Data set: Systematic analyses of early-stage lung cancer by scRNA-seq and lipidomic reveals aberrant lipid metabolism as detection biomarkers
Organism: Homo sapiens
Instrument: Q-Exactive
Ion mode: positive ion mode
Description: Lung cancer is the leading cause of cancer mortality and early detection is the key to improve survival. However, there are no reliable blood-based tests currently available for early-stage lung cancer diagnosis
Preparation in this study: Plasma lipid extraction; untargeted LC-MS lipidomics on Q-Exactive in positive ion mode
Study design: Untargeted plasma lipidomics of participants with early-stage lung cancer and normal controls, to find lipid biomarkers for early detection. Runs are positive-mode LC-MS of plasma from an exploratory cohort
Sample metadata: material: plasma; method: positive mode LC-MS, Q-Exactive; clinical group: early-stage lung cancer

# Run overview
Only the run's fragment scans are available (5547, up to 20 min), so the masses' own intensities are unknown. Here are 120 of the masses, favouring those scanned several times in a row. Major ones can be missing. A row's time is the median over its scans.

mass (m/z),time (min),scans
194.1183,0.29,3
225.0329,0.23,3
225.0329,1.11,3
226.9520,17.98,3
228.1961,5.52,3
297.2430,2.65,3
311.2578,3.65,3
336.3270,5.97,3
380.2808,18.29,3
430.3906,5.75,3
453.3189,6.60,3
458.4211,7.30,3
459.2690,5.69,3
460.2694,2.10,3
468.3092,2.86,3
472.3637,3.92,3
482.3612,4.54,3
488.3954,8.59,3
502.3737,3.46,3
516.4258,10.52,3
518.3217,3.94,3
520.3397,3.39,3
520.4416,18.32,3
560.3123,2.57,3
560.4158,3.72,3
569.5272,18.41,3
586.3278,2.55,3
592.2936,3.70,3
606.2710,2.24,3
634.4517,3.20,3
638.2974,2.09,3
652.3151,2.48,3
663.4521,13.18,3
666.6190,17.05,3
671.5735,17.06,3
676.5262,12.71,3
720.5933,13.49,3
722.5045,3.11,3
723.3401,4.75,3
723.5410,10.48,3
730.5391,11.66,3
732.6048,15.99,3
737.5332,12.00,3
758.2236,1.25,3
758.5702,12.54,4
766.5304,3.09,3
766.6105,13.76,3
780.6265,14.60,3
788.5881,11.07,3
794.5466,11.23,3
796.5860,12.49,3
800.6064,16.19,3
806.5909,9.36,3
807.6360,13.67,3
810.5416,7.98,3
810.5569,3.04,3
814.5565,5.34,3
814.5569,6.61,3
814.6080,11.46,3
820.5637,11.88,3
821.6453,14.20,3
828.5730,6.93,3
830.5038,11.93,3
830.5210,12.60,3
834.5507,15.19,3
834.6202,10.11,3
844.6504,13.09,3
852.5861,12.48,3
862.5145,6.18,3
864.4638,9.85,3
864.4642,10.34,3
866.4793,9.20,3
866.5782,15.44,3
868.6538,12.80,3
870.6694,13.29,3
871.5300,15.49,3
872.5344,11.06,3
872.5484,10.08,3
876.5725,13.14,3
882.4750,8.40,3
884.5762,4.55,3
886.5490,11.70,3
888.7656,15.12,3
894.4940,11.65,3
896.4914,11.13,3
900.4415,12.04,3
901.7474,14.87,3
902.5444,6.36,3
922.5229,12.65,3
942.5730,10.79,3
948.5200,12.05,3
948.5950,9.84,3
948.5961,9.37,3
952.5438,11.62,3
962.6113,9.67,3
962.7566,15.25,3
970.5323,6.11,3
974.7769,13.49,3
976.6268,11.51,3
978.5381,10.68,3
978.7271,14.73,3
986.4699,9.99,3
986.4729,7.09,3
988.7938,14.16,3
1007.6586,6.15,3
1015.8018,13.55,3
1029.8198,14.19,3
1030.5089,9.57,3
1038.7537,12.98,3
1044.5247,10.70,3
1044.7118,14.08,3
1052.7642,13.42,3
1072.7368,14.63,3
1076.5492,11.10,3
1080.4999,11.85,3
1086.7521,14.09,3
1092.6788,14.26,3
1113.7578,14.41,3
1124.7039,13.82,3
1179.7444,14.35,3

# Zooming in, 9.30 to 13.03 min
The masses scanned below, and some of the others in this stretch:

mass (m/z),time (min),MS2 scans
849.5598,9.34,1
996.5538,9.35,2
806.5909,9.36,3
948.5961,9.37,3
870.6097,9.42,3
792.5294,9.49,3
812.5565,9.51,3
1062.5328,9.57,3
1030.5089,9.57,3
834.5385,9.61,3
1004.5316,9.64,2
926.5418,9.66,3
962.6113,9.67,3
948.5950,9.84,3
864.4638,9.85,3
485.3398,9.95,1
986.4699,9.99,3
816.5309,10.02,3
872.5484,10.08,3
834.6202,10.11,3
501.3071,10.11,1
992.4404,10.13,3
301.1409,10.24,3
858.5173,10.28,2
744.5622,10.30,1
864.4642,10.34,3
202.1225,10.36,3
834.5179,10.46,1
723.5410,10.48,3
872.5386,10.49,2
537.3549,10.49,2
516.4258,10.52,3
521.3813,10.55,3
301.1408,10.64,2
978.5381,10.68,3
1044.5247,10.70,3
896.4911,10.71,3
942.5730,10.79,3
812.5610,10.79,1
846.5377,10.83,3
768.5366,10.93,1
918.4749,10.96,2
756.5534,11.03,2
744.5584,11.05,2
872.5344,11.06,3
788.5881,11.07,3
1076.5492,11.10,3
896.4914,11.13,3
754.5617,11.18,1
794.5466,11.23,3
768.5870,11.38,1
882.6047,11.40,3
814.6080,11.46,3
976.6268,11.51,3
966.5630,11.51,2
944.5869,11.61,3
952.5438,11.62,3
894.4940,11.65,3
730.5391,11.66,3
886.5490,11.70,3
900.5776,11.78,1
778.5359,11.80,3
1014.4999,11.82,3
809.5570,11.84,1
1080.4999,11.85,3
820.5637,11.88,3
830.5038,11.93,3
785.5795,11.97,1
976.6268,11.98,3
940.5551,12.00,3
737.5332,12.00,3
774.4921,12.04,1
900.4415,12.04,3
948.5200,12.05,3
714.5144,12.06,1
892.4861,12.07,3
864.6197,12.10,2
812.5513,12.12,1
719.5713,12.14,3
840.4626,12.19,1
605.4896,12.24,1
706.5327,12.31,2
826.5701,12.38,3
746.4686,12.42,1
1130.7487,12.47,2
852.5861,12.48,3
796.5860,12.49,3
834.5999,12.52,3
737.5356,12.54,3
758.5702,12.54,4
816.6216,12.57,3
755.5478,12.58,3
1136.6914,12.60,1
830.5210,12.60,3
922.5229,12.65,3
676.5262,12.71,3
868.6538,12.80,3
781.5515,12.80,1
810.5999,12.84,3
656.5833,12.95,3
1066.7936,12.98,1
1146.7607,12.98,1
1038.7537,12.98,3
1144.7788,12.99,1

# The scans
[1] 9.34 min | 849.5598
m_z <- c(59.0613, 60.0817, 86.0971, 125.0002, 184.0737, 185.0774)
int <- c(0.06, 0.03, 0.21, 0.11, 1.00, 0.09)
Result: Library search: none. No formula scored well. Low-mass fragments fit 86.0971 C5H12N+, 59.0613 C2H7N2+.

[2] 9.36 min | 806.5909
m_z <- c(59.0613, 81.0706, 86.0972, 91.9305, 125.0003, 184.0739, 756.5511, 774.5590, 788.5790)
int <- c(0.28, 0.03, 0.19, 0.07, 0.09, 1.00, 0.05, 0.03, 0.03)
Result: Tentatively the lipid PC 35:1;O2 (C43H84NO10P, [M+H]+). (p = 0.56).
Fragment ions:
- 125.0003 C2H6O4P+
- 86.0972 C5H12N+

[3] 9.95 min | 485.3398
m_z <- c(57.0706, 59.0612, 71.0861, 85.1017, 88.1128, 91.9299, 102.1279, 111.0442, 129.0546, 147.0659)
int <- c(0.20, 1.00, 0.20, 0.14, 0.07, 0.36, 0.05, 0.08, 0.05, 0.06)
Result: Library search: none. No formula scored well. Low-mass fragments fit 102.1279 C6H16N+, 88.1128 C5H14N+, 85.1017 C6H13+, 71.0861 C5H11+, 59.0612 C2H7N2+, 57.0706 C4H9+.

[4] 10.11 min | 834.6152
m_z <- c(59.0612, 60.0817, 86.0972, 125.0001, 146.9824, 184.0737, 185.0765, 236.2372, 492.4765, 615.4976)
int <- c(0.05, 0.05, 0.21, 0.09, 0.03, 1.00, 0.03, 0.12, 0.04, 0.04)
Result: Likely formula C45H88NO10P ([M+H]+, ion C45H89NO10P+). (p = 0.79).
Fragment ions:
- 492.4765 C32H62NO2+
- 236.2372 C16H30N+
- 125.0001 C2H6O4P+
- 86.0972 C5H12N+
- 60.0817 C3H10N+

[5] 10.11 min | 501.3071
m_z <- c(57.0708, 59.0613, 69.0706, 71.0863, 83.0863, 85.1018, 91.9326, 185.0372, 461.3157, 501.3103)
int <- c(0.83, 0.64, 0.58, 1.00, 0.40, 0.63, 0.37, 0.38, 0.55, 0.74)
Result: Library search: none. No formula scored well. Low-mass fragments fit 85.1018 C6H13+, 83.0863 C6H11+, 71.0863 C5H11+, 69.0706 C5H9+, 59.0613 C2H7N2+, 57.0708 C4H9+.

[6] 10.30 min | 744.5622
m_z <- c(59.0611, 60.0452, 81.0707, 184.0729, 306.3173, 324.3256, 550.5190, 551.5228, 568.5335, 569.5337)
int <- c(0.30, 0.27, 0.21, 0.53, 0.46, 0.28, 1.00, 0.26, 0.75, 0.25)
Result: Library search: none. No formula scored well. Losses from the precursor: C6H8O6 to 568.5335. Low-mass fragments fit 81.0707 C6H9+, 60.0452 C2H6NO+, 59.0611 C2H7N2+.

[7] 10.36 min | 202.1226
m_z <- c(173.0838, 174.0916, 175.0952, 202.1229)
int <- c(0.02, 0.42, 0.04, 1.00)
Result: Tentatively 6-ethoxy-2,4-dimethylquinoline, CCOc1ccc2nc(C)cc(C)c2c1 (C13H15NO, [M+H]+). (p = 0.67).
Chance of each structure for C13H15NO [M+H]+:
- 6-ethoxy-2,4-dimethylquinoline, CCOc1ccc2nc(C)cc(C)c2c1, p=0.67
- something else, p=0.33
Fragment ions:
- 202.1229 C13H16NO+ precursor
- 174.0916 C11H12NO+

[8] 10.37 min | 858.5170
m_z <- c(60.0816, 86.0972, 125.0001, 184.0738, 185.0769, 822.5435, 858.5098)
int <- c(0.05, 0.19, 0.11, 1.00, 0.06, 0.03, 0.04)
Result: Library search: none. No formula scored well. Low-mass fragments fit 86.0972 C5H12N+, 60.0816 C3H10N+.

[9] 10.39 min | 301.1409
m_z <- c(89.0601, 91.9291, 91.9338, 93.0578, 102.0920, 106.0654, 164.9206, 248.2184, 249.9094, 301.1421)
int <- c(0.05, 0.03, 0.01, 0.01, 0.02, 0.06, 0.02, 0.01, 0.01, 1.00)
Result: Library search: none. No formula scored well. Low-mass fragments fit 106.0654 C7H8N+, 89.0601 C4H9O2+.

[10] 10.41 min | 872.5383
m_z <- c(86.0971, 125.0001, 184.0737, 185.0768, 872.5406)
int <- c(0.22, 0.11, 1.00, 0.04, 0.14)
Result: Ion formula probably C47H80NNaO10P+. Another ion of the same compound would help confirm this. (p = 0.79).
Fragment ions:
- 872.5406 C47H80NNaO10P+ precursor
- 86.0971 C5H12N+

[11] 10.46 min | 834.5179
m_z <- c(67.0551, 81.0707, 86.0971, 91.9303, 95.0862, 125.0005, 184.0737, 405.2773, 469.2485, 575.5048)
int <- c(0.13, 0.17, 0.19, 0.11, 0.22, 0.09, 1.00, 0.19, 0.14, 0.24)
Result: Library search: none. No formula scored well. Low-mass fragments fit 95.0862 C7H11+, 86.0971 C5H12N+, 81.0707 C6H9+, 67.0551 C5H7+.

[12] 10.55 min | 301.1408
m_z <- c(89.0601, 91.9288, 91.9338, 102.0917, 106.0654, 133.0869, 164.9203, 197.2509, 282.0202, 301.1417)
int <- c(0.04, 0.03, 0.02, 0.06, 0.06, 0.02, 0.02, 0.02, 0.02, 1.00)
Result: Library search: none. No formula scored well. Low-mass fragments fit 106.0654 C7H8N+, 89.0601 C4H9O2+.

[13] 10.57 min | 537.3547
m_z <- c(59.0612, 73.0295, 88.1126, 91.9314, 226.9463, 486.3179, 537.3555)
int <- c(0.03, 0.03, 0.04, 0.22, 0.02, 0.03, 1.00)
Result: Ion formula probably C29H54KO6+. Another ion of the same compound would help confirm this.

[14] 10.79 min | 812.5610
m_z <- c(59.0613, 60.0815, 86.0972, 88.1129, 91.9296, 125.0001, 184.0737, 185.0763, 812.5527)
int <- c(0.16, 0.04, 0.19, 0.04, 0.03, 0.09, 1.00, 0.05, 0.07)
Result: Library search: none. No formula scored well. Low-mass fragments fit 86.0972 C5H12N+, 59.0613 C2H7N2+.

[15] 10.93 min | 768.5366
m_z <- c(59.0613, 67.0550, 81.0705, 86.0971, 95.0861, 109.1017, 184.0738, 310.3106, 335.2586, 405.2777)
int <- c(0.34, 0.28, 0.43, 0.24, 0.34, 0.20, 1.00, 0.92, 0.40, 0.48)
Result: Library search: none. No formula scored well. Low-mass fragments fit 109.1017 C8H13+, 95.0861 C7H11+, 86.0971 C5H12N+, 81.0705 C6H9+, 67.0550 C5H7+, 59.0613 C2H7N2+.

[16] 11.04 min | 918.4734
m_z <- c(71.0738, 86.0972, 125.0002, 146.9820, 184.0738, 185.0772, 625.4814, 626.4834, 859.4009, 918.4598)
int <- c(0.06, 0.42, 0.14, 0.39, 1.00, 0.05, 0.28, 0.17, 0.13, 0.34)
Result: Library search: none. No formula scored well. Losses from the precursor: C3H9N to 859.4009. Low-mass fragments fit 86.0972 C5H12N+.

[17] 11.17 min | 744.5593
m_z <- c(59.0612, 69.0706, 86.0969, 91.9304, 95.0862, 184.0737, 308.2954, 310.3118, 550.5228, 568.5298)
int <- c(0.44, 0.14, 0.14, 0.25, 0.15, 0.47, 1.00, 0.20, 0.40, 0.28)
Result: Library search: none. No formula scored well. Losses from the precursor: C6H8O6 to 568.5298. Low-mass fragments fit 95.0862 C7H11+, 86.0969 C5H12N+, 69.0706 C5H9+, 59.0612 C2H7N2+.

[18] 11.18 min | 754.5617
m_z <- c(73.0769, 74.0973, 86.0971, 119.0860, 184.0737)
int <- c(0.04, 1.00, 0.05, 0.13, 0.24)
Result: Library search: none. No formula scored well. Low-mass fragments fit 119.0860 C9H11+, 74.0973 C4H12N+.

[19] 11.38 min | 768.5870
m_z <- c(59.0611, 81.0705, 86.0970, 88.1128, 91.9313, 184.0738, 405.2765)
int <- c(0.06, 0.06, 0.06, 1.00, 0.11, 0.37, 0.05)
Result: Ion formula probably C44H83NO7P+. This scan alone may not settle the call. (p = 0.74).
Fragment ions:
- 405.2765 C21H42O5P+
- 88.1128 C5H14N+
- 86.0970 C5H12N+
- 81.0705 C6H9+

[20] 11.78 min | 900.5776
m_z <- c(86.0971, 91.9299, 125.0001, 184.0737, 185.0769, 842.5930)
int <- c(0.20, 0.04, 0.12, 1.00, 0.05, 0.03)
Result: Ion formula probably C49H84NNaO10P+. Another ion of the same compound would help confirm this. (p = 0.81).
Fragment ions:
- 86.0971 C5H12N+

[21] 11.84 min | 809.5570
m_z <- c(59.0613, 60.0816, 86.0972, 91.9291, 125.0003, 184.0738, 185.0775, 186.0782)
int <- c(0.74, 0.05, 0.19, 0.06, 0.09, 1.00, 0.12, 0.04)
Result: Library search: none. No formula scored well. Low-mass fragments fit 86.0972 C5H12N+, 59.0613 C2H7N2+.

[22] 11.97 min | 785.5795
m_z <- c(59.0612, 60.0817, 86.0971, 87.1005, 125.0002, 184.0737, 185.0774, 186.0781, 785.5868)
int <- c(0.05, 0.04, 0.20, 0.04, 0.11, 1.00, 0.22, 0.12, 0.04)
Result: Ion formula probably C43H82N2O8P+. Another ion of the same compound would help confirm this. (p = 0.70).
Fragment ions:
- 785.5868 C43H82N2O8P+ precursor
- 125.0002 C2H6O4P+
- 86.0971 C5H12N+
- 59.0612 C2H7N2+

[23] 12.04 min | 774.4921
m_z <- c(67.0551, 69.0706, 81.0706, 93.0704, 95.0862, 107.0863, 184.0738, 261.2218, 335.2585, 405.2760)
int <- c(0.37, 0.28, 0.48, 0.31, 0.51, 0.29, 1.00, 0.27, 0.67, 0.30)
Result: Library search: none. No formula scored well. Low-mass fragments fit 107.0863 C8H11+, 95.0862 C7H11+, 93.0704 C7H9+, 81.0706 C6H9+, 69.0706 C5H9+, 67.0551 C5H7+.

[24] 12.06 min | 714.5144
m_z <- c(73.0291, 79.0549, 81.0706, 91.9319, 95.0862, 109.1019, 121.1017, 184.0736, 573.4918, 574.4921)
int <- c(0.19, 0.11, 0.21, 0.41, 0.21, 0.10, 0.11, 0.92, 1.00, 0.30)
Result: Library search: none. No formula scored well. Low-mass fragments fit 121.1017 C9H13+, 109.1019 C8H13+, 95.0862 C7H11+, 81.0706 C6H9+, 79.0549 C6H7+, 73.0291 C3H5O2+.

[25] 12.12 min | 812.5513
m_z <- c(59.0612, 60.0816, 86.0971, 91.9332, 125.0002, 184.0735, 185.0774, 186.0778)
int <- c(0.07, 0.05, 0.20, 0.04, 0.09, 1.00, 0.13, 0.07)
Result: Ion formula probably C46H80NNaO7P+. Another ion of the same compound would help confirm this. (p = 0.74).
Fragment ions:
- 86.0971 C5H12N+
- 60.0816 C3H10N+

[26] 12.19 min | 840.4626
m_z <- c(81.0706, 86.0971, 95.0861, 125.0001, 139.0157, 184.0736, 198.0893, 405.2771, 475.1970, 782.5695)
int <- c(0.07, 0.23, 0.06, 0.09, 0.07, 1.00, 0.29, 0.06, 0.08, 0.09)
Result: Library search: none. No formula scored well. Low-mass fragments fit 95.0861 C7H11+, 86.0971 C5H12N+, 81.0706 C6H9+.

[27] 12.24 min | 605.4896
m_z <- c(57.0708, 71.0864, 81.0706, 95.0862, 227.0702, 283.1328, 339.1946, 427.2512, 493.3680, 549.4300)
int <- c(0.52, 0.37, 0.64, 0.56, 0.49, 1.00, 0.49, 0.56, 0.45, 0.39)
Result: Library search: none. No formula scored well. Losses from the precursor: C4H8 to 549.4300. Low-mass fragments fit 95.0862 C7H11+, 81.0706 C6H9+, 71.0864 C5H11+, 57.0708 C4H9+.

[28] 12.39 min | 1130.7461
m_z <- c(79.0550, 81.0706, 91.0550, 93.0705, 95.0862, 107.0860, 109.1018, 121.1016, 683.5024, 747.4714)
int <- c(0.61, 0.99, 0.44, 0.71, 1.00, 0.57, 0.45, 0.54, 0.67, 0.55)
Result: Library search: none. No formula scored well. Low-mass fragments fit 121.1016 C9H13+, 109.1018 C8H13+, 107.0860 C8H11+, 95.0862 C7H11+, 93.0705 C7H9+, 91.0550 C7H7+, 81.0706 C6H9+, 79.0550 C6H7+.

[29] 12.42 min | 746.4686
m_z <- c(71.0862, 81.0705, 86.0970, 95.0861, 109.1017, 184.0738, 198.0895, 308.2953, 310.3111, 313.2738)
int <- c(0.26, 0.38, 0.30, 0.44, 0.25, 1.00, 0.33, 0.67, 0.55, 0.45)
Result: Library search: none. No formula scored well. Low-mass fragments fit 109.1017 C8H13+, 95.0861 C7H11+, 86.0970 C5H12N+, 81.0705 C6H9+, 71.0862 C5H11+.

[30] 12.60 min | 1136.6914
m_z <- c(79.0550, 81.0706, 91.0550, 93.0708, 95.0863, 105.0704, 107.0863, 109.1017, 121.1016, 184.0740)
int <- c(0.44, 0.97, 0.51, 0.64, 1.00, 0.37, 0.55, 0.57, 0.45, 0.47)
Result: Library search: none. No formula scored well. Low-mass fragments fit 121.1016 C9H13+, 109.1017 C8H13+, 107.0863 C8H11+, 105.0704 C8H9+, 95.0863 C7H11+, 93.0708 C7H9+, 91.0550 C7H7+, 81.0706 C6H9+, 79.0550 C6H7+.

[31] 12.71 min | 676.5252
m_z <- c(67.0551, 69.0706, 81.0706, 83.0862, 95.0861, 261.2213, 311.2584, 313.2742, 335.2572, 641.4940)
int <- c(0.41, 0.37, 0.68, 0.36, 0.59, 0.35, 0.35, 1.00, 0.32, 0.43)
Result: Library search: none. Tentative formulas, best first: C37H75NO7P+, score 0.59. Top candidate: [M+H]+ of C37H74NO7P. Assuming C37H75NO7P+: peaks explained: 641.4940 C37H70O6P+, 335.2572 C21H35O3+, 313.2742 C19H37O3+, 311.2584 C19H35O3+, 261.2213 C18H29O+, 95.0861 C7H11+, 83.0862 C6H11+, 81.0706 C6H9+, 69.0706 C5H9+, 67.0551 C5H7+. Losses from the precursor: H2O + NH3 to 641.4940.

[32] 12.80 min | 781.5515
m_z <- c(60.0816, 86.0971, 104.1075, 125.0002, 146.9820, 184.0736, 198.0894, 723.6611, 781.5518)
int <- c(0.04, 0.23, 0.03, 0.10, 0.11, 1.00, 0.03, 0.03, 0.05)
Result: Tentatively the lipid PC 36:5 (C44H78NO8P, [M+H]+). What was isolated is the M+1 isotope of that ion. (p = 0.50)

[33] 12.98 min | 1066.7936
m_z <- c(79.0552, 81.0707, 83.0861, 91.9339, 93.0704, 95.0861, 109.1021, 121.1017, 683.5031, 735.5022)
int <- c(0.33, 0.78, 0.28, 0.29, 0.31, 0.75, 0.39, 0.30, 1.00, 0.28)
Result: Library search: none. No formula scored well. Low-mass fragments fit 121.1017 C9H13+, 109.1021 C8H13+, 95.0861 C7H11+, 93.0704 C7H9+, 83.0861 C6H11+, 81.0707 C6H9+, 79.0552 C6H7+.

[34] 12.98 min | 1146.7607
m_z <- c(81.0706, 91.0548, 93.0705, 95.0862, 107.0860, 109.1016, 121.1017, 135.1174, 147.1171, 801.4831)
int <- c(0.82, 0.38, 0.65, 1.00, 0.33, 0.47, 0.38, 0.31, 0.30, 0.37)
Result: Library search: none. No formula scored well. Low-mass fragments fit 135.1174 C10H15+, 121.1017 C9H13+, 109.1016 C8H13+, 107.0860 C8H11+, 95.0862 C7H11+, 93.0705 C7H9+, 91.0548 C7H7+, 81.0706 C6H9+.

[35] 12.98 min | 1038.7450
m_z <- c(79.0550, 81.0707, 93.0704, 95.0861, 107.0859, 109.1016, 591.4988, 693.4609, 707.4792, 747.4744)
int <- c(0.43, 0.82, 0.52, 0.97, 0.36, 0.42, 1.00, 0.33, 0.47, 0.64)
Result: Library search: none. No formula scored well. Low-mass fragments fit 109.1016 C8H13+, 107.0859 C8H11+, 95.0861 C7H11+, 93.0704 C7H9+, 81.0707 C6H9+, 79.0550 C6H7+.

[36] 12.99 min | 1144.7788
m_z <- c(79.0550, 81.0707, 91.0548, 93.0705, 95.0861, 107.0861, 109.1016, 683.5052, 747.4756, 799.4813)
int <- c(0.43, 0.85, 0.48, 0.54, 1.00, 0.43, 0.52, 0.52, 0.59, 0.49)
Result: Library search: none. No formula scored well. Low-mass fragments fit 109.1016 C8H13+, 107.0861 C8H11+, 95.0861 C7H11+, 93.0705 C7H9+, 91.0548 C7H7+, 81.0707 C6H9+, 79.0550 C6H7+.

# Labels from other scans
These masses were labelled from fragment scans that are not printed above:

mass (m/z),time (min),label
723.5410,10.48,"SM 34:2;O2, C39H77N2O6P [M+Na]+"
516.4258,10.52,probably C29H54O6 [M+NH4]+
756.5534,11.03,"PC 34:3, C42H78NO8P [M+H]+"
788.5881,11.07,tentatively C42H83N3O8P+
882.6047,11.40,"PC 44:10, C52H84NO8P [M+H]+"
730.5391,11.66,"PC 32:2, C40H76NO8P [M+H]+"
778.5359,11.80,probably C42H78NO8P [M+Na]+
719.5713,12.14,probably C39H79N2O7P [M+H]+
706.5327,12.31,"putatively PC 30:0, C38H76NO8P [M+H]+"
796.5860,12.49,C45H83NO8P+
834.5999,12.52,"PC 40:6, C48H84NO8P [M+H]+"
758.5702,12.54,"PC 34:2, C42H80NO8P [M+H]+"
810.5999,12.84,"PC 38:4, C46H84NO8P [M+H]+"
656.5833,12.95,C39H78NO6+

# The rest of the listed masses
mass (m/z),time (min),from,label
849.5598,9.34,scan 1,unassigned
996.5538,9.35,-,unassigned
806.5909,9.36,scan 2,"tentatively PC 35:1;O2, C43H84NO10P [M+H]+"
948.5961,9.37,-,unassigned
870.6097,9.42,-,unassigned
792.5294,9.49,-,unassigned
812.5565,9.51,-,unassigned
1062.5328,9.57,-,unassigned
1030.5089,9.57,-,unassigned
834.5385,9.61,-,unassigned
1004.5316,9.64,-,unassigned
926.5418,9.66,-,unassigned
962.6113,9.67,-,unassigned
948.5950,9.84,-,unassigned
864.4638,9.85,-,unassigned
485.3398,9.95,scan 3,unassigned
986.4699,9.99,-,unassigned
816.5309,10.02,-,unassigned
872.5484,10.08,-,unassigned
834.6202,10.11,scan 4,probably C45H88NO10P [M+H]+
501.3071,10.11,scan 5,unassigned
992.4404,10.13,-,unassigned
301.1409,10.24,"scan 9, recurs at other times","unassigned (perhaps background, or a peak's tail)"
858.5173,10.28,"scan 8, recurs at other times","unassigned (perhaps background, or a peak's tail)"
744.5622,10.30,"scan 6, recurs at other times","unassigned (perhaps background, or a peak's tail)"
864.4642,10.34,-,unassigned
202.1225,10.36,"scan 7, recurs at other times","tentatively 6-ethoxy-2,4-dimethylquinoline, C13H15NO [M+H]+ (perhaps background, or a peak's tail)"
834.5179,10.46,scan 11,unassigned
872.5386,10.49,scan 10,tentatively C47H80NNaO10P+
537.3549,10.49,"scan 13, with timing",probably [M+K]+ of the molecule that gives 516.4258 (C29H54O6)
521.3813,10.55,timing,probably [M+Na]+ of the molecule that gives 516.4258 (C29H54O6)
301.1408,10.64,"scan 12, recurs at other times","unassigned (perhaps background, or a peak's tail)"
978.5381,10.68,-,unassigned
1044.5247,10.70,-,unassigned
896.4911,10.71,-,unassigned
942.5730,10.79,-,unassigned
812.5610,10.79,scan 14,unassigned
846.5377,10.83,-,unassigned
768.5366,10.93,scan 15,unassigned
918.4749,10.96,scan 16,unassigned
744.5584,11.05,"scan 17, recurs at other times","unassigned (perhaps background, or a peak's tail)"
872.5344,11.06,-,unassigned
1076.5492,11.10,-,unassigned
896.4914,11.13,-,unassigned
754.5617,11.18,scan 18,unassigned
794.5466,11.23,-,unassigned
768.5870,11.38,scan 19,tentatively C44H83NO7P+
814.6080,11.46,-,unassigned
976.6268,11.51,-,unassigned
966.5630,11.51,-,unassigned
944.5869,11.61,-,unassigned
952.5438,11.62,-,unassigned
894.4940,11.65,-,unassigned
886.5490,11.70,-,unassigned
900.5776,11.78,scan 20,tentatively C49H84NNaO10P+
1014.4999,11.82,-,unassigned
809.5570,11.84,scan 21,unassigned
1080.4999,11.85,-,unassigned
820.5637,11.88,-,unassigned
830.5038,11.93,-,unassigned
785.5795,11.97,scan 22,tentatively C43H82N2O8P+
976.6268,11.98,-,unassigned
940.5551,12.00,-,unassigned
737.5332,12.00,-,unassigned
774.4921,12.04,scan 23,unassigned
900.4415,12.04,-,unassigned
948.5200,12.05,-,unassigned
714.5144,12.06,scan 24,unassigned
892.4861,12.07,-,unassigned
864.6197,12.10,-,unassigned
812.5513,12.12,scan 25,tentatively C46H80NNaO7P+
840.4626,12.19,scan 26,unassigned
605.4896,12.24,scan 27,unassigned
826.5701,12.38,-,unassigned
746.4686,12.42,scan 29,unassigned
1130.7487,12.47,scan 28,unassigned
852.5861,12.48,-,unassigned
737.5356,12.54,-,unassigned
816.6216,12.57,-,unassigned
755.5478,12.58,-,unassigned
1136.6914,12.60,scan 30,unassigned
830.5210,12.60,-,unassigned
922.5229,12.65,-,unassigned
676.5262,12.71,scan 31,unassigned
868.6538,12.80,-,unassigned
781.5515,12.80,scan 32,perhaps an isotope peak of C44H79NO8P+
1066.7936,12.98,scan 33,unassigned
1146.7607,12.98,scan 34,unassigned
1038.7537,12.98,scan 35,unassigned
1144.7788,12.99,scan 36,unassigned

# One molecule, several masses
- At 10.52 min, 3 masses probably come from one molecule, C29H54O6: 516.4258 [M+NH4]+, 521.3813 [M+Na]+ and 537.3549 [M+K]+.